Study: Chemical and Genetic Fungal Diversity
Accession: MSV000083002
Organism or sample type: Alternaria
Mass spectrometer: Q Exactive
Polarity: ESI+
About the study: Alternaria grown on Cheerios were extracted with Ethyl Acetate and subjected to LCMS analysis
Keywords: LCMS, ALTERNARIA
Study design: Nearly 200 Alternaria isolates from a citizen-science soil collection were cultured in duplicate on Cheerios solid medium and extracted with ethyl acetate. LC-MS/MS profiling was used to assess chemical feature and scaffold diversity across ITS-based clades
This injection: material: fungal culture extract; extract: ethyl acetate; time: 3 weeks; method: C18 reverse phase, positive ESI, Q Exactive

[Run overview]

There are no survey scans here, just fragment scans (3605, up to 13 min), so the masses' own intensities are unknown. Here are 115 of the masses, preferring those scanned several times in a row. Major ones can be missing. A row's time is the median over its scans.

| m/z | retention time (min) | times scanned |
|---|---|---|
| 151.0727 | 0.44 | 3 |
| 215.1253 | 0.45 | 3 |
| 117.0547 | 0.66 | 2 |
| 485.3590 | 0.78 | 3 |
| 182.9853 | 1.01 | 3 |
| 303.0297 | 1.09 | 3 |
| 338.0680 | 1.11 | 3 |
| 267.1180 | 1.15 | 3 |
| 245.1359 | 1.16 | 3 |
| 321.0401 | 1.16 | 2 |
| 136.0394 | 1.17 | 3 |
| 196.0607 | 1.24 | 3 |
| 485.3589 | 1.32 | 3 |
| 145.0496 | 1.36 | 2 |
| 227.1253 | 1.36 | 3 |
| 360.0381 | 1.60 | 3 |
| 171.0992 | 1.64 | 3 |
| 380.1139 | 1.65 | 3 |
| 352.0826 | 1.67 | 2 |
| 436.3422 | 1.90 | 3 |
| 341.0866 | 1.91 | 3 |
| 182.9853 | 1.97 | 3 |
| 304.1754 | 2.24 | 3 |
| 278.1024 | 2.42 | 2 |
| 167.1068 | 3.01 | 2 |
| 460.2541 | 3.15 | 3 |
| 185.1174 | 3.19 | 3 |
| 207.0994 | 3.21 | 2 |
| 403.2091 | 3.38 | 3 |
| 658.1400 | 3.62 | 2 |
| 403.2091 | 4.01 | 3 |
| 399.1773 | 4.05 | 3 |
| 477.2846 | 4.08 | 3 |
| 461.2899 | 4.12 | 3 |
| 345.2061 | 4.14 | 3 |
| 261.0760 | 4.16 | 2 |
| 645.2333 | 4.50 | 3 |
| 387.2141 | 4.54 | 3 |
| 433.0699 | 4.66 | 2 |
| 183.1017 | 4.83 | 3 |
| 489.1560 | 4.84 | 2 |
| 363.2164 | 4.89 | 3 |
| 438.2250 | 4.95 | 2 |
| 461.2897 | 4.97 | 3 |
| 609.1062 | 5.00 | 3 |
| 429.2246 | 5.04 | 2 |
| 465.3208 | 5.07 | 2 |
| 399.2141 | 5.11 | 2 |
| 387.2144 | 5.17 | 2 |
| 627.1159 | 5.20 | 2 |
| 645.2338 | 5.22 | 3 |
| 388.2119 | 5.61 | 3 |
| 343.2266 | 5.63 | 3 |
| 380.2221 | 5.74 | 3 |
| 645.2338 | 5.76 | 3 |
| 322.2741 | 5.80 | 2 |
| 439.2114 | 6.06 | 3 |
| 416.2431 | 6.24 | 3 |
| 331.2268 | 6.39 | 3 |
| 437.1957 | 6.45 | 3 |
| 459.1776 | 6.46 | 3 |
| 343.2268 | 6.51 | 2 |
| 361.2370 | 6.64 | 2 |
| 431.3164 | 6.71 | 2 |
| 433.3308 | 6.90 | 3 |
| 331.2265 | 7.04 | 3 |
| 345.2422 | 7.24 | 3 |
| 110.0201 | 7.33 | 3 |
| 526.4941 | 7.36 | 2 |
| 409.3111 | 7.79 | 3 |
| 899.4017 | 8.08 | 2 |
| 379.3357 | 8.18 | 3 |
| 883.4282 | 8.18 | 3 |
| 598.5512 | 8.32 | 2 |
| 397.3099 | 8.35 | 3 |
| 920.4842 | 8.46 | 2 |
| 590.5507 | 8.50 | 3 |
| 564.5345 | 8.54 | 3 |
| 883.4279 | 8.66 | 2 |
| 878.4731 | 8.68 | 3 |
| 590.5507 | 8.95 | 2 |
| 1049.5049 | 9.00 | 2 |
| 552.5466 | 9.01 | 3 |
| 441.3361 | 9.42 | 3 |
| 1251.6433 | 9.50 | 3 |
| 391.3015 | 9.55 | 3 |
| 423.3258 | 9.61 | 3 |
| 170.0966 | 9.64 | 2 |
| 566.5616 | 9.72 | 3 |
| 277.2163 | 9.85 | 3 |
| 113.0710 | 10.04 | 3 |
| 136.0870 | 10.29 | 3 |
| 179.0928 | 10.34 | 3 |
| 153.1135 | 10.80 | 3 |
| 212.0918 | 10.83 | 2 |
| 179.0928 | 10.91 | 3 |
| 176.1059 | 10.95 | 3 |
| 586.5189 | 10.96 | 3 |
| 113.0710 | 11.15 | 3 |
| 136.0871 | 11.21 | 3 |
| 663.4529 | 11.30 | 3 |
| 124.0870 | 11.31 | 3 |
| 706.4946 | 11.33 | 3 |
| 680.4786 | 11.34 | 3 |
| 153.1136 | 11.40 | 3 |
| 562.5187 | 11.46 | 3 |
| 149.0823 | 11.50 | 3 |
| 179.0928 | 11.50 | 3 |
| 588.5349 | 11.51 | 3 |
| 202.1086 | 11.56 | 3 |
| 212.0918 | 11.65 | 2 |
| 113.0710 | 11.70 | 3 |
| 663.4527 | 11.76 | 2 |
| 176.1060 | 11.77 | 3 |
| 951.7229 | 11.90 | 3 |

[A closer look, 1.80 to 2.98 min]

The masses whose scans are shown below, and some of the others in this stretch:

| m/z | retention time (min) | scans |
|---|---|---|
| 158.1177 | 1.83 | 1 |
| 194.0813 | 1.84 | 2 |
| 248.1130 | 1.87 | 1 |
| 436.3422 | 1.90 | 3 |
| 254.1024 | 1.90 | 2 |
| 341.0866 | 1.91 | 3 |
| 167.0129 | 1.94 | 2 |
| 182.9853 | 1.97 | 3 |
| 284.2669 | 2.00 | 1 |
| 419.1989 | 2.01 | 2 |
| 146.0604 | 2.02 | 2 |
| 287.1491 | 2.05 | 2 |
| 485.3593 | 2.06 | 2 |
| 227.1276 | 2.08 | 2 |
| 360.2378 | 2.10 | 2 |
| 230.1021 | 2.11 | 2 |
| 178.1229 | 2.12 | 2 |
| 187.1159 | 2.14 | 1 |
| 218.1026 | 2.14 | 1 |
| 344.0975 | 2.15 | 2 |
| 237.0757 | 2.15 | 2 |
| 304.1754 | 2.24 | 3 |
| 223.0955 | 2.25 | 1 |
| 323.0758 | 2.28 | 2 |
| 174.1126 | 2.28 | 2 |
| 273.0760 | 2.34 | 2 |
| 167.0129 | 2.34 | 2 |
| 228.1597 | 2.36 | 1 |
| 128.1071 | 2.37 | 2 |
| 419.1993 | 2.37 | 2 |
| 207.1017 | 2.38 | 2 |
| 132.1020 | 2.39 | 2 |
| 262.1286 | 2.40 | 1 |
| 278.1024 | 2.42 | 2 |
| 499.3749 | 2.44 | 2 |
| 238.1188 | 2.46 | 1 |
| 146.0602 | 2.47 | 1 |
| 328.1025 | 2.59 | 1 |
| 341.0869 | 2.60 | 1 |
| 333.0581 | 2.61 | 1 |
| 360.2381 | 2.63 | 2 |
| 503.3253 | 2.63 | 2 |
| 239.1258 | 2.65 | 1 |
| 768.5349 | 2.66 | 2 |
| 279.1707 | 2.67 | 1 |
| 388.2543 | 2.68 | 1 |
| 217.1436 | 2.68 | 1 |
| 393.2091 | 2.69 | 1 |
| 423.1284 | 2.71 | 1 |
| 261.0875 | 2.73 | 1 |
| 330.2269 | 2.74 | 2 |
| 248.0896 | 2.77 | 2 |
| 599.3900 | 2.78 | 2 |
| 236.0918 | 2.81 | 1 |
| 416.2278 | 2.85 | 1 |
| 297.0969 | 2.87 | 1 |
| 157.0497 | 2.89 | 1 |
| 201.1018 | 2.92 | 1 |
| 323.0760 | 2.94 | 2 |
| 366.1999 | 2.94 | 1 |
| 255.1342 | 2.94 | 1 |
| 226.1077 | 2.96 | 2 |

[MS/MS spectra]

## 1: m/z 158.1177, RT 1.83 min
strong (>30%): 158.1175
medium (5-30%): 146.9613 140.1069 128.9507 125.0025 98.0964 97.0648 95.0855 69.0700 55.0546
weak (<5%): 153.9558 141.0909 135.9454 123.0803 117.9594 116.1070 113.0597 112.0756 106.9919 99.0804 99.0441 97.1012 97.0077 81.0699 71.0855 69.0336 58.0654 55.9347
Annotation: The ion is C8H16NO2+. (p = 0.99).
Fragment ions: 158.1175 precursor; 141.0909 C8H13O2+ loss of NH3; 140.1069 C8H14NO+ loss of H2O; 123.0803 C8H11O+ loss of H2O + NH3; 116.1070 C6H14NO+ loss of C2H2O; 113.0597 C6H9O2+ loss of C2H7N; 112.0756 C6H10NO+ loss of C2H6O; 99.0804 C6H11O+ loss of C2H5NO; 99.0441 C5H7O2+ loss of C3H9N; 98.0964 C6H12N+ loss of C2H4O2; 97.1012 C7H13+ loss of CH3NO2; 97.0648 C6H9O+ loss of C2H7NO; 95.0855 C7H11+ loss of CH5NO2; 81.0699 C6H9+ loss of C2H7NO2; 71.0855 C5H11+ loss of C3H5NO2; 69.0700 C5H9+ loss of C3H7NO2; 69.0336 C4H5O+ loss of C4H11NO; 58.0654 C3H8N+; 55.0546 C4H7+

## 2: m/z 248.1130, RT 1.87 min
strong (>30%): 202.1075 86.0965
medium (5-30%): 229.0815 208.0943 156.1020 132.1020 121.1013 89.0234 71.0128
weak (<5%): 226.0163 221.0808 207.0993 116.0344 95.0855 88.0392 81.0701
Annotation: Ion C10H18NO6+, likely [M+H]+ of C10H17NO6; structure open. (p = 0.99). Likely class: Carboxylic acids and derivatives.
Fragment ions: 202.1075 C9H16NO4+ loss of CH2O2; 156.1020 C8H14NO2+ loss of C2H4O4; 132.1020 C6H14NO2+; 121.1013 C9H13+; 116.0344 C4H6NO3+; 95.0855 C7H11+; 89.0234 C3H5O3+; 88.0392 C3H6NO2+; 86.0965 C5H12N+; 81.0701 C6H9+; 71.0128 C3H3O2+

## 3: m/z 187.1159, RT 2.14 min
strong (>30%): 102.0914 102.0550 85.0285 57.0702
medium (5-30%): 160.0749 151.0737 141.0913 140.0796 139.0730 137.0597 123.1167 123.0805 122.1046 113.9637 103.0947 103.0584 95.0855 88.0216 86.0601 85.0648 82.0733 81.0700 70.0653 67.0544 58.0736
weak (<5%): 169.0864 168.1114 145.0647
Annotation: Ion C9H16NO3+, likely [M+H]+ of C9H15NO3; structure open. What was isolated is the M+1 isotope of that ion. (p = 0.77)

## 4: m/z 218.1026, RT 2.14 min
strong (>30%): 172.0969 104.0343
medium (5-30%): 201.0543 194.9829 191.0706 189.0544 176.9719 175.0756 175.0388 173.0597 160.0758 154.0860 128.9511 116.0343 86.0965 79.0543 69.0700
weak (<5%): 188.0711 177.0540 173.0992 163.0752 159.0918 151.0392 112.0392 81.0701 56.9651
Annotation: Ion C9H16NO5+, likely [M+H]+ of C9H15NO5; structure open. (p = 0.98). Likely class: Carboxylic acids and derivatives.
Fragment ions: 172.0969 C8H14NO3+ loss of CH2O2; 154.0860 C8H12NO2+ loss of CH2O2 + H2O; 151.0392 C8H7O3+; 116.0343 C4H6NO3+; 112.0392 C5H6NO2+; 104.0343 C3H6NO3+; 86.0965 C5H12N+; 81.0701 C6H9+; 79.0543 C6H7+; 69.0700 C5H9+

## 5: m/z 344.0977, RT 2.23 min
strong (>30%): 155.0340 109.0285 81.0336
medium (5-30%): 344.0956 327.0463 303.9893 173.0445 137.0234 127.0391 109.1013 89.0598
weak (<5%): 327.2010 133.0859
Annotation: The ion is C14H18NO9+. (p = 0.98).
Fragment ions: 344.0956 precursor; 173.0445 C7H9O5+; 155.0340 C7H7O4+; 137.0234 C7H5O3+; 133.0859 C6H13O3+; 127.0391 C6H7O3+; 109.1013 C8H13+; 109.0285 C6H5O2+; 89.0598 C4H9O2+; 81.0336 C5H5O+

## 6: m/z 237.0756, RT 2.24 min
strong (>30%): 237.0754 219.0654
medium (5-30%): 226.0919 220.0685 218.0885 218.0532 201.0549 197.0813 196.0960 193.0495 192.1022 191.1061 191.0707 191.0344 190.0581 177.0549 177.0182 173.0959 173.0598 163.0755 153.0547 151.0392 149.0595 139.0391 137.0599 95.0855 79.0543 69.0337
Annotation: The ion is C12H13O5+. (p = 1.00).
Fragment ions: 237.0754 precursor; 219.0654 C12H11O4+ loss of H2O; 201.0549 C12H9O3+ loss of 2 H2O; 193.0495 C10H9O4+ loss of C2H4O; 191.0707 C11H11O3+ loss of CH2O2; 191.0344 C10H7O4+ loss of C2H6O; 177.0549 C10H9O3+ loss of C2H4O2; 177.0182 C9H5O4+ loss of C3H8O; 173.0598 C11H9O2+ loss of CH2O2 + H2O; 163.0755 C10H11O2+ loss of C2H2O3; 153.0547 C8H9O3+ loss of C4H4O2; 151.0392 C8H7O3+ loss of C4H6O2; 149.0595 C9H9O2+ loss of C3H4O3; 139.0391 C7H7O3+ loss of C5H6O2; 137.0599 C8H9O2+; 79.0543 C6H7+; 69.0337 C4H5O+

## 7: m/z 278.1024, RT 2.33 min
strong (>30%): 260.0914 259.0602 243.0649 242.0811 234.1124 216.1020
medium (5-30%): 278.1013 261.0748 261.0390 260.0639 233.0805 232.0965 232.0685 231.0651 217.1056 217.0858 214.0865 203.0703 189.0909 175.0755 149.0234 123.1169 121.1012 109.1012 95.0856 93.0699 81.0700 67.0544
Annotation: The ion is C14H16NO5+. (p = 0.99).
Fragment ions: 278.1013 precursor; 261.0748 C14H13O5+ loss of NH3; 260.0914 C14H14NO4+ loss of H2O; 243.0649 C14H11O4+ loss of H2O + NH3; 242.0811 C14H12NO3+ loss of 2 H2O; 234.1124 C13H16NO3+ loss of CO2; 233.0805 C13H13O4+ loss of CH3NO; 232.0965 C13H14NO3+ loss of CH2O2; 231.0651 C13H11O4+ loss of CH5NO; 217.0858 C13H13O3+ loss of CH3NO2; 216.1020 C13H14NO2+ loss of CH2O3; 214.0865 C13H12NO2+ loss of CH2O2 + H2O; 203.0703 C12H11O3+ loss of C2H5NO2; 189.0909 C12H13O2+ loss of C2H3NO3; 175.0755 C11H11O2+; 149.0234 C8H5O3+; 121.1012 C9H13+; 109.1012 C8H13+; 95.0856 C7H11+; 93.0699 C7H9+; 81.0700 C6H9+; 67.0544 C5H7+

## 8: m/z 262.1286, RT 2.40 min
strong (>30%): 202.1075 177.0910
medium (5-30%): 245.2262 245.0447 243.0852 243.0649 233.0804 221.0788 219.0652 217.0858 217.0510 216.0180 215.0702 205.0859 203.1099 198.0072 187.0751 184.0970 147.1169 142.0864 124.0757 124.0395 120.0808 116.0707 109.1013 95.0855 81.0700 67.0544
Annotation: Ion C11H20NO6+, likely [M+H]+ of C11H19NO6; structure open. (p = 0.89).
Structure candidates for C11H19NO6 [M+H]+, most likely first: 0.13 CC(=O)OCC(C)(C)C(O)C(=O)NCCC(=O)O (in silico); 0.06 CC(=O)OC(=O)CCNC(=O)C(O)C(C)(C)CO; 0.81 none of these
Fragment ions: 202.1075 C9H16NO4+ loss of C2H4O2; 184.0970 C9H14NO3+ loss of C2H6O3; 142.0864 C7H12NO2+; 124.0757 C7H10NO+; 124.0395 C6H6NO2+; 120.0808 C8H10N+; 116.0707 C5H10NO2+; 109.1013 C8H13+; 95.0855 C7H11+; 81.0700 C6H9+; 67.0544 C5H7+

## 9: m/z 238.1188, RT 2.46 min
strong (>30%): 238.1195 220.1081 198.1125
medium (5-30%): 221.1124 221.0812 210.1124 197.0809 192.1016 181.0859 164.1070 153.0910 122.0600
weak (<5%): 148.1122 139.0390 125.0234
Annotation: Ion formula probably C11H16N3O3+. (p = 0.51).
Fragment ions: 238.1195 precursor; 220.1081 C11H14N3O2+ loss of H2O; 198.1125 C10H16NO3+ loss of CN2; 181.0859 C10H13O3+ loss of CH3N3; 164.1070 C10H14NO+ loss of CH2N2O2; 153.0910 C9H13O2+ loss of C2H3N3O; 148.1122 C10H14N+ loss of CH2N2O3; 139.0390 C7H7O3+ loss of C4H9N3; 125.0234 C6H5O3+; 122.0600 C7H8NO+

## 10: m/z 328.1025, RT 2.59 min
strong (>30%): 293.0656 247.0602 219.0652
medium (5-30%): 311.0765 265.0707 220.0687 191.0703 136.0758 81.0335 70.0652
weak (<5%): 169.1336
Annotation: The ion is C14H18NO8+. (p = 1.00).
Fragment ions: 311.0765 C14H15O8+ loss of NH3; 293.0656 C14H13O7+ loss of H2O + NH3; 265.0707 C13H13O6+ loss of CH5NO2; 247.0602 C13H11O5+; 219.0652 C12H11O4+; 191.0703 C11H11O3+; 81.0335 C5H5O+

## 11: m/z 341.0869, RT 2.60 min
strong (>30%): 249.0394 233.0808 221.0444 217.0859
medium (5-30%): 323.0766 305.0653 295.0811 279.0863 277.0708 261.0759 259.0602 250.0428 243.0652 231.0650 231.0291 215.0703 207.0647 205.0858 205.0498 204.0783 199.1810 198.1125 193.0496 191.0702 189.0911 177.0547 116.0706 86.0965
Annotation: Level 4: C15H16O9 | [M+H]+.
Fragment ions: 323.0766 C15H15O8+ loss of H2O; 305.0653 C15H13O7+ loss of 2 H2O; 295.0811 C14H15O7+ loss of CH2O2; 279.0863 C14H15O6+ loss of CH2O3; 277.0708 C14H13O6+ loss of CH2O2 + H2O; 261.0759 C14H13O5+ loss of CH4O4; 259.0602 C14H11O5+; 249.0394 C12H9O6+ loss of C3H8O3; 243.0652 C14H11O4+; 233.0808 C13H13O4+; 231.0650 C13H11O4+; 231.0291 C12H7O5+; 221.0444 C11H9O5+; 217.0859 C13H13O3+; 215.0703 C13H11O3+; 207.0647 C11H11O4+; 205.0858 C12H13O3+; 205.0498 C11H9O4+; 204.0783 C12H12O3+•; 193.0496 C10H9O4+; 191.0702 C11H11O3+; 189.0911 C12H13O2+; 177.0547 C10H9O3+

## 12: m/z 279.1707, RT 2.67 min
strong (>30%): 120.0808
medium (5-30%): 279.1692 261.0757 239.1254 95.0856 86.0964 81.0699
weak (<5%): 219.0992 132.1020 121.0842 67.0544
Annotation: Level 3: C15H22N2O3 | [M+H]+ | H-Phe-Leu-OH or isomer | C(N)(Cc1ccccc1)C(=O)NC(CC(C)C)C(=O)O Could also be Phenylalanylisoleucine (CCC(C)C(NC(=O)C(N)Cc1ccccc1)C(=O)O). Class: Carboxylic acids and derivatives.
Fragment ions: 279.1692 precursor; 132.1020 C6H14NO2+; 120.0808 C8H10N+; 86.0964 C5H12N+

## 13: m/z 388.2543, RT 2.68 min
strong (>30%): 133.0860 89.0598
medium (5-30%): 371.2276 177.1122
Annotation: Best structure, with high confidence: Octaethylene glycol, OCCOCCOCCOCCOCCOCCOCCOCCO (C16H34O9, [M+NH4]+). (p = 0.91). Likely class: Organooxygen compounds.
Structure candidates for C16H34O9 [M+NH4]+, most likely first: 0.91 Octaethylene glycol, OCCOCCOCCOCCOCCOCCOCCOCCO; 0.09 none of these
Fragment ions: 371.2276 C16H35O9+ loss of NH3; 177.1122 C8H17O4+ (piece *CCOCCOCCOCCO); 133.0860 C6H13O3+ (piece *CCOCCOCCO); 89.0598 C4H9O2+ (piece *CCOCCO)

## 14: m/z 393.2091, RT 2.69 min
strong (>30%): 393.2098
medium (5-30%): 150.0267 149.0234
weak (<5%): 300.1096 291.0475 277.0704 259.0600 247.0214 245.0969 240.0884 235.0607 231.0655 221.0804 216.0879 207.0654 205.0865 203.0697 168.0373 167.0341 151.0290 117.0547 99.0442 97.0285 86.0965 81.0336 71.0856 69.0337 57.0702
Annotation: Appears at about the same time as scan 13, and the two masses fit one molecule, C16H34O9, as [M+NH4]+ there and [M+Na]+ here. Tentatively Octaethylene glycol, OCCOCCOCCOCCOCCOCCOCCOCCO (C16H34O9, [M+Na]+). Another ion of the same compound would help confirm this. (p = 0.67).
Fragment ions: 393.2098 precursor; 205.0865 C12H13O3+; 167.0341 C8H7O4+; 149.0234 C8H5O3+; 117.0547 C5H9O3+; 99.0442 C5H7O2+; 97.0285 C5H5O2+; 81.0336 C5H5O+; 71.0856 C5H11+; 69.0337 C4H5O+; 57.0702 C4H9+

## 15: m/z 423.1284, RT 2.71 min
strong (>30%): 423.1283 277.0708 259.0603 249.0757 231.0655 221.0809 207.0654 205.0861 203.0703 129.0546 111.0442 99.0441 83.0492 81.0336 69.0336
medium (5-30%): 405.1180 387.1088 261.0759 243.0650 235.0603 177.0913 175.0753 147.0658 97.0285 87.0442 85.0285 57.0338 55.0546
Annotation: The ion is C20H23O10+. (p = 0.98).
Fragment ions: 423.1283 precursor; 405.1180 C20H21O9+ loss of H2O; 387.1088 C20H19O8+ loss of 2 H2O; 277.0708 C14H13O6+; 261.0759 C14H13O5+; 259.0603 C14H11O5+; 249.0757 C13H13O5+; 243.0650 C14H11O4+; 235.0603 C12H11O5+; 231.0655 C13H11O4+; 221.0809 C12H13O4+; 207.0654 C11H11O4+; 205.0861 C12H13O3+; 203.0703 C12H11O3+; 177.0913 C11H13O2+; 175.0753 C11H11O2+; 147.0658 C6H11O4+; 129.0546 C6H9O3+; 111.0442 C6H7O2+; 99.0441 C5H7O2+; 97.0285 C5H5O2+; 87.0442 C4H7O2+; 85.0285 C4H5O2+; 83.0492 C5H7O+; 81.0336 C5H5O+; 69.0336 C4H5O+; 57.0338 C3H5O+; 55.0546 C4H7+

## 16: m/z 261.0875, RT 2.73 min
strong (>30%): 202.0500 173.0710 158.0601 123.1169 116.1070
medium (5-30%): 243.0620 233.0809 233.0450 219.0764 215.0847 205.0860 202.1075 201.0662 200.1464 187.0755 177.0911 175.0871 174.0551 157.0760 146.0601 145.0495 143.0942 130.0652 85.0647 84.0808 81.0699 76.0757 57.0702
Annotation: Ion C13H13N2O4+, likely [M+H]+ of C13H12N2O4; structure open. (p = 0.83).
Fragment ions: 219.0764 C11H11N2O3+ loss of C2H2O; 205.0860 C12H13O3+ loss of CN2O; 202.0500 C11H8NO3+ loss of C2H5NO; 201.0662 C11H9N2O2+ loss of C2H4O2; 187.0755 C12H11O2+ loss of CH2N2O2; 177.0911 C11H13O2+ loss of C2N2O2; 175.0871 C10H11N2O+ loss of C3H2O3; 174.0551 C10H8NO2+ loss of C3H5NO2; 173.0710 C10H9N2O+ loss of C3H4O3; 158.0601 C10H8NO+; 157.0760 C10H9N2+; 146.0601 C9H8NO+; 145.0495 C6H9O4+; 130.0652 C9H8N+; 85.0647 C5H9O+; 81.0699 C6H9+

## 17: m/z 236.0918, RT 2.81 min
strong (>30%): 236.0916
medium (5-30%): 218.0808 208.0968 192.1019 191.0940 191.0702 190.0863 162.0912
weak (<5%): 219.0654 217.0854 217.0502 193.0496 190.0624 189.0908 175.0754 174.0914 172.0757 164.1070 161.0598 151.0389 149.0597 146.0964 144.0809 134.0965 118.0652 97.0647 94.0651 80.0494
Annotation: Ion C12H14NO4+, likely [M+H]+ of C12H13NO4; structure open. (p = 0.80).
Fragment ions: 236.0916 precursor; 219.0654 C12H11O4+ loss of NH3; 218.0808 C12H12NO3+ loss of H2O; 208.0968 C11H14NO3+ loss of CO; 193.0496 C10H9O4+ loss of C2H5N; 192.1019 C11H14NO2+ loss of CO2; 191.0940 C11H13NO2+•; 191.0702 C11H11O3+ loss of CH3NO; 190.0863 C11H12NO2+ loss of CH2O2; 190.0624 C11H10O3+•; 175.0754 C11H11O2+ loss of CH3NO2; 174.0914 C11H12NO+ loss of CH2O3; 172.0757 C11H10NO+ loss of CH2O2 + H2O; 164.1070 C10H14NO+ loss of C2O3; 162.0912 C10H12NO+ loss of C2H2O3; 161.0598 C10H9O2+ loss of C2H5NO2; 151.0389 C8H7O3+ loss of C4H7NO; 149.0597 C9H9O2+ loss of C3H5NO2; 146.0964 C10H12N+ loss of C2H2O4; 144.0809 C10H10N+ loss of C2H4O4; 134.0965 C9H12N+; 118.0652 C8H8N+; 97.0647 C6H9O+; 94.0651 C6H8N+; 80.0494 C5H6N+

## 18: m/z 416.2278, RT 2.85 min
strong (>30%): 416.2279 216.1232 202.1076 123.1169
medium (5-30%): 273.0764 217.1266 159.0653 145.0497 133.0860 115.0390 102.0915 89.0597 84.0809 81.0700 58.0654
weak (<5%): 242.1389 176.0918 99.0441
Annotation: Ion C20H34NO8+, likely [M+H]+ of C20H33NO8; structure open. (p = 0.95).
Fragment ions: 416.2279 precursor; 242.1389 C12H20NO4+; 216.1232 C10H18NO4+; 202.1076 C9H16NO4+; 176.0918 C7H14NO4+; 159.0653 C7H11O4+; 145.0497 C6H9O4+; 133.0860 C6H13O3+; 123.1169 C9H15+; 115.0390 C5H7O3+; 102.0915 C5H12NO+; 99.0441 C5H7O2+; 89.0597 C4H9O2+; 84.0809 C5H10N+; 81.0700 C6H9+; 58.0654 C3H8N+

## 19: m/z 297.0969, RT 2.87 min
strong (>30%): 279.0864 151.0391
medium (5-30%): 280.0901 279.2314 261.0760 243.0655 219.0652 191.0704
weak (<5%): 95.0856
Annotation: Ion C14H17O7+, likely [M+H]+ of C14H16O7; structure open. (p = 0.97).
Structure candidates for C14H16O7 [M+H]+, most likely first: 0.10 Cc1cc(O)cc2c1C(=O)CC(O)(CC(O)CC(=O)O)O2 (in silico); 0.09 CC(=O)Oc1cc(O)c(C)cc1C(=O)CC(O)CC(=O)O; 0.81 none of these
Fragment ions: 279.0864 C14H15O6+ loss of H2O; 261.0760 C14H13O5+ loss of 2 H2O; 243.0655 C14H11O4+ loss of 3 H2O; 219.0652 C12H11O4+ loss of C2H6O3; 191.0704 C11H11O3+; 151.0391 C8H7O3+; 95.0856 C7H11+

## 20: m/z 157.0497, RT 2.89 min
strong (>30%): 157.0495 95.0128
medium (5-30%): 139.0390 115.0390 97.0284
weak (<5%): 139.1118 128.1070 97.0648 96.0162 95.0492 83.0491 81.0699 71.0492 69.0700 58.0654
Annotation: The ion is C7H9O4+. (p = 1.00).
Fragment ions: 157.0495 precursor; 139.0390 C7H7O3+ loss of H2O; 115.0390 C5H7O3+ loss of C2H2O; 97.0284 C5H5O2+ loss of C2H4O2; 95.0492 C6H7O+ loss of CH2O3; 95.0128 C5H3O2+ loss of C2H6O2; 83.0491 C5H7O+ loss of C2H2O3; 71.0492 C4H7O+ loss of C3H2O3; 69.0700 C5H9+ loss of C2O4

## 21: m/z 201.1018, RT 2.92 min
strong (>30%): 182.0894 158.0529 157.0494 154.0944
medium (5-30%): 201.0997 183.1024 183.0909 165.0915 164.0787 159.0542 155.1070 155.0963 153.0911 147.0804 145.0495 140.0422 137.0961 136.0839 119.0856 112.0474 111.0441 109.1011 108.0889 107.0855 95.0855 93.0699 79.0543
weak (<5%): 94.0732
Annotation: Small ions: 155.1070 C9H15O2+, 137.0961 C9H13O+, 119.0856 C9H11+, 109.1011 C8H13+, 107.0855 C8H11+, 95.0855 C7H11+, 93.0699 C7H9+, 79.0543 C6H7+.

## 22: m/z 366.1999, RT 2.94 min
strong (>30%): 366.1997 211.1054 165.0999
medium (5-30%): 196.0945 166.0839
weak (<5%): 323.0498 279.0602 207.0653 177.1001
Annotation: Ion C16H29N3NaO5+, likely [M+Na]+ of C16H29N3O5; structure open. (p = 1.00). Likely class: Carboxylic acids and derivatives.
Structure candidates for C16H29N3O5 [M+Na]+, most likely first: 0.11 CC(=O)NCCCCC(NC(=O)C(CC(C)C)NC(C)=O)C(=O)O (in silico); 0.05 CCC(C)C(NC(C)=O)C(=O)NC(CCCCNC(C)=O)C(=O)O (in silico); 0.84 none of these
Fragment ions: 366.1997 precursor; 211.1054 C8H16N2NaO3+; 196.0945 C8H15NNaO3+; 177.1001 C8H14N2NaO+; 166.0839 C7H13NNaO2+; 165.0999 C7H14N2NaO+

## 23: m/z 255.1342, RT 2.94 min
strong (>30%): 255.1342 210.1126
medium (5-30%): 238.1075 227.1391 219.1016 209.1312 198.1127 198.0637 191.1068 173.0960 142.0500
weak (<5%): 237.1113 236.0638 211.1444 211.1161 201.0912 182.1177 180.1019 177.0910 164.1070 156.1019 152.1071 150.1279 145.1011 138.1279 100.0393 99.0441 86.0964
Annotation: Ion C12H19N2O4+, likely [M+H]+ of C12H18N2O4; structure open. (p = 0.86).
Fragment ions: 255.1342 precursor; 238.1075 C12H16NO4+ loss of NH3; 227.1391 C11H19N2O3+ loss of CO; 211.1444 C11H19N2O2+ loss of CO2; 210.1126 C11H16NO3+ loss of CH3NO; 198.1127 C10H16NO3+ loss of C2H3NO; 198.0637 C8H10N2O4+•; 182.1177 C10H16NO2+ loss of C2H3NO2; 180.1019 C10H14NO2+ loss of C2H5NO2; 177.0910 C11H13O2+ loss of CH6N2O2; 164.1070 C10H14NO+ loss of C2H5NO3; 156.1019 C8H14NO2+ loss of C4H5NO2; 152.1071 C9H14NO+; 150.1279 C10H16N+; 145.1011 C11H13+; 142.0500 C6H8NO3+; 138.1279 C9H16N+; 100.0393 C4H6NO2+; 99.0441 C5H7O2+; 86.0964 C5H12N+

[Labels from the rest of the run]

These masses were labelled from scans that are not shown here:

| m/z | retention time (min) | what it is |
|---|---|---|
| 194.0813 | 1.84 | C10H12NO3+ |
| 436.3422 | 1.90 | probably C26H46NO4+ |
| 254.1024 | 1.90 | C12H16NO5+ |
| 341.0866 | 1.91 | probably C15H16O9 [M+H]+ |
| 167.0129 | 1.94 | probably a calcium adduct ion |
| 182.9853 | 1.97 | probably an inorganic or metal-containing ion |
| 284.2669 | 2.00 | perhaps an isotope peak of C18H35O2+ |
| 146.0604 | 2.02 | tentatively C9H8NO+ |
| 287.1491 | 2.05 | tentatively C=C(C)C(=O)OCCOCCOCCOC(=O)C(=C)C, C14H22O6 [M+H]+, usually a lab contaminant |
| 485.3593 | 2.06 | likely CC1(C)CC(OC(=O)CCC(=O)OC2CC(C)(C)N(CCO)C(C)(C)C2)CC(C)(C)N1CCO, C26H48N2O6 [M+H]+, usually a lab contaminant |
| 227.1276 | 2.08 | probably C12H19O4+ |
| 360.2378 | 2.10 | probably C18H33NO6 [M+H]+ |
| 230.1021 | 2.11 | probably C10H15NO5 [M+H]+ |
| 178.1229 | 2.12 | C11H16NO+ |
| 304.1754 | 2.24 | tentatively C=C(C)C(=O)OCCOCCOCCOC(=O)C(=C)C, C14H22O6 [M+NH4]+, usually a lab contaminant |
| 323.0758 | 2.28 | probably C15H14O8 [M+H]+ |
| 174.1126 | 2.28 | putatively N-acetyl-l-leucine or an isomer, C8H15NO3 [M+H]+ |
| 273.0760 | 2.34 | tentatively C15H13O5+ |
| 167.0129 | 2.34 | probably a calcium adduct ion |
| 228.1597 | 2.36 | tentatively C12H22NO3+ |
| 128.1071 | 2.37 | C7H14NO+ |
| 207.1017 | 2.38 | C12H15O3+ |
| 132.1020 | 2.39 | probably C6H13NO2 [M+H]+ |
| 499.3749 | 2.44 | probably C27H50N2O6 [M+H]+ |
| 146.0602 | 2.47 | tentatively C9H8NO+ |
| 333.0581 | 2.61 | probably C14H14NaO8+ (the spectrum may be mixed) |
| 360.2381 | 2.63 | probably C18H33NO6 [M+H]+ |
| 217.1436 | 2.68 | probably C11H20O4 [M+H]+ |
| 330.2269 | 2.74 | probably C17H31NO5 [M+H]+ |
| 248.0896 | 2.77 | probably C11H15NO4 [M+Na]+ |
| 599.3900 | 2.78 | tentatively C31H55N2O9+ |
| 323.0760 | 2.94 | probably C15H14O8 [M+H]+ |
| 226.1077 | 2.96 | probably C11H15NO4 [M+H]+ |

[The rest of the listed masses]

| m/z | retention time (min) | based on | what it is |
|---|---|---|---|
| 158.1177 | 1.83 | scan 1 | C8H16NO2+ |
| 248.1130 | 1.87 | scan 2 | probably C10H17NO6 [M+H]+ |
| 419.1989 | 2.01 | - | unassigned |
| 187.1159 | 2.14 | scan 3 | perhaps an isotope peak of C9H16NO3+ |
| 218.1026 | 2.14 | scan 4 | probably C9H15NO5 [M+H]+ |
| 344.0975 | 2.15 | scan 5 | C14H18NO9+ |
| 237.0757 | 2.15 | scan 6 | C12H13O5+ |
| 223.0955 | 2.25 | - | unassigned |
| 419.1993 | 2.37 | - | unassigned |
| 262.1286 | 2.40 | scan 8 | probably C11H19NO6 [M+H]+ |
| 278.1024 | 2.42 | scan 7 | C14H16NO5+ |
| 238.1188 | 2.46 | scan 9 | tentatively C11H16N3O3+ |
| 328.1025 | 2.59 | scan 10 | C14H18NO8+ |
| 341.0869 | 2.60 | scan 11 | probably C15H16O9 [M+H]+ |
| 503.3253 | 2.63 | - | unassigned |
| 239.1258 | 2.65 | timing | probably [M+Na]+ of the molecule that gives 217.1436 (C11H20O4) |
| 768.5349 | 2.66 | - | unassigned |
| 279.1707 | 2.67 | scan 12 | tentatively H-Phe-Leu-OH or an isomer, C15H22N2O3 [M+H]+ |
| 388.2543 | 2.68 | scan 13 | Octaethylene glycol, C16H34O9 [M+NH4]+, usually a lab contaminant |
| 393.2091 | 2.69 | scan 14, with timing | probably [M+Na]+ of the molecule that gives 388.2543 (Octaethylene glycol), usually a lab contaminant |
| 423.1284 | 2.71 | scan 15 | C20H23O10+ |
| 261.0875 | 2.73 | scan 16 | probably C13H12N2O4 [M+H]+ |
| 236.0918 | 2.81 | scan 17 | probably C12H13NO4 [M+H]+ |
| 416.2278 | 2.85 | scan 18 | probably C20H33NO8 [M+H]+ |
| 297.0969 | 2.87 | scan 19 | probably C14H16O7 [M+H]+ |
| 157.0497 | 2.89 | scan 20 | C7H9O4+ |
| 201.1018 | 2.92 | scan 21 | unassigned |
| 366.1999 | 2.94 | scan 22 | probably C16H29N3O5 [M+Na]+ |
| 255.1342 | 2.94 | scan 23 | probably C12H18N2O4 [M+H]+ |

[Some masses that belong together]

- At 2.68 min, 2 masses probably come from one molecule, Octaethylene glycol (C16H34O9), usually a lab contaminant: 388.2543 [M+NH4]+ and 393.2091 [M+Na]+.
- At 2.68 min, 2 masses probably come from one molecule, C11H20O4: 217.1436 [M+H]+ and 239.1258 [M+Na]+.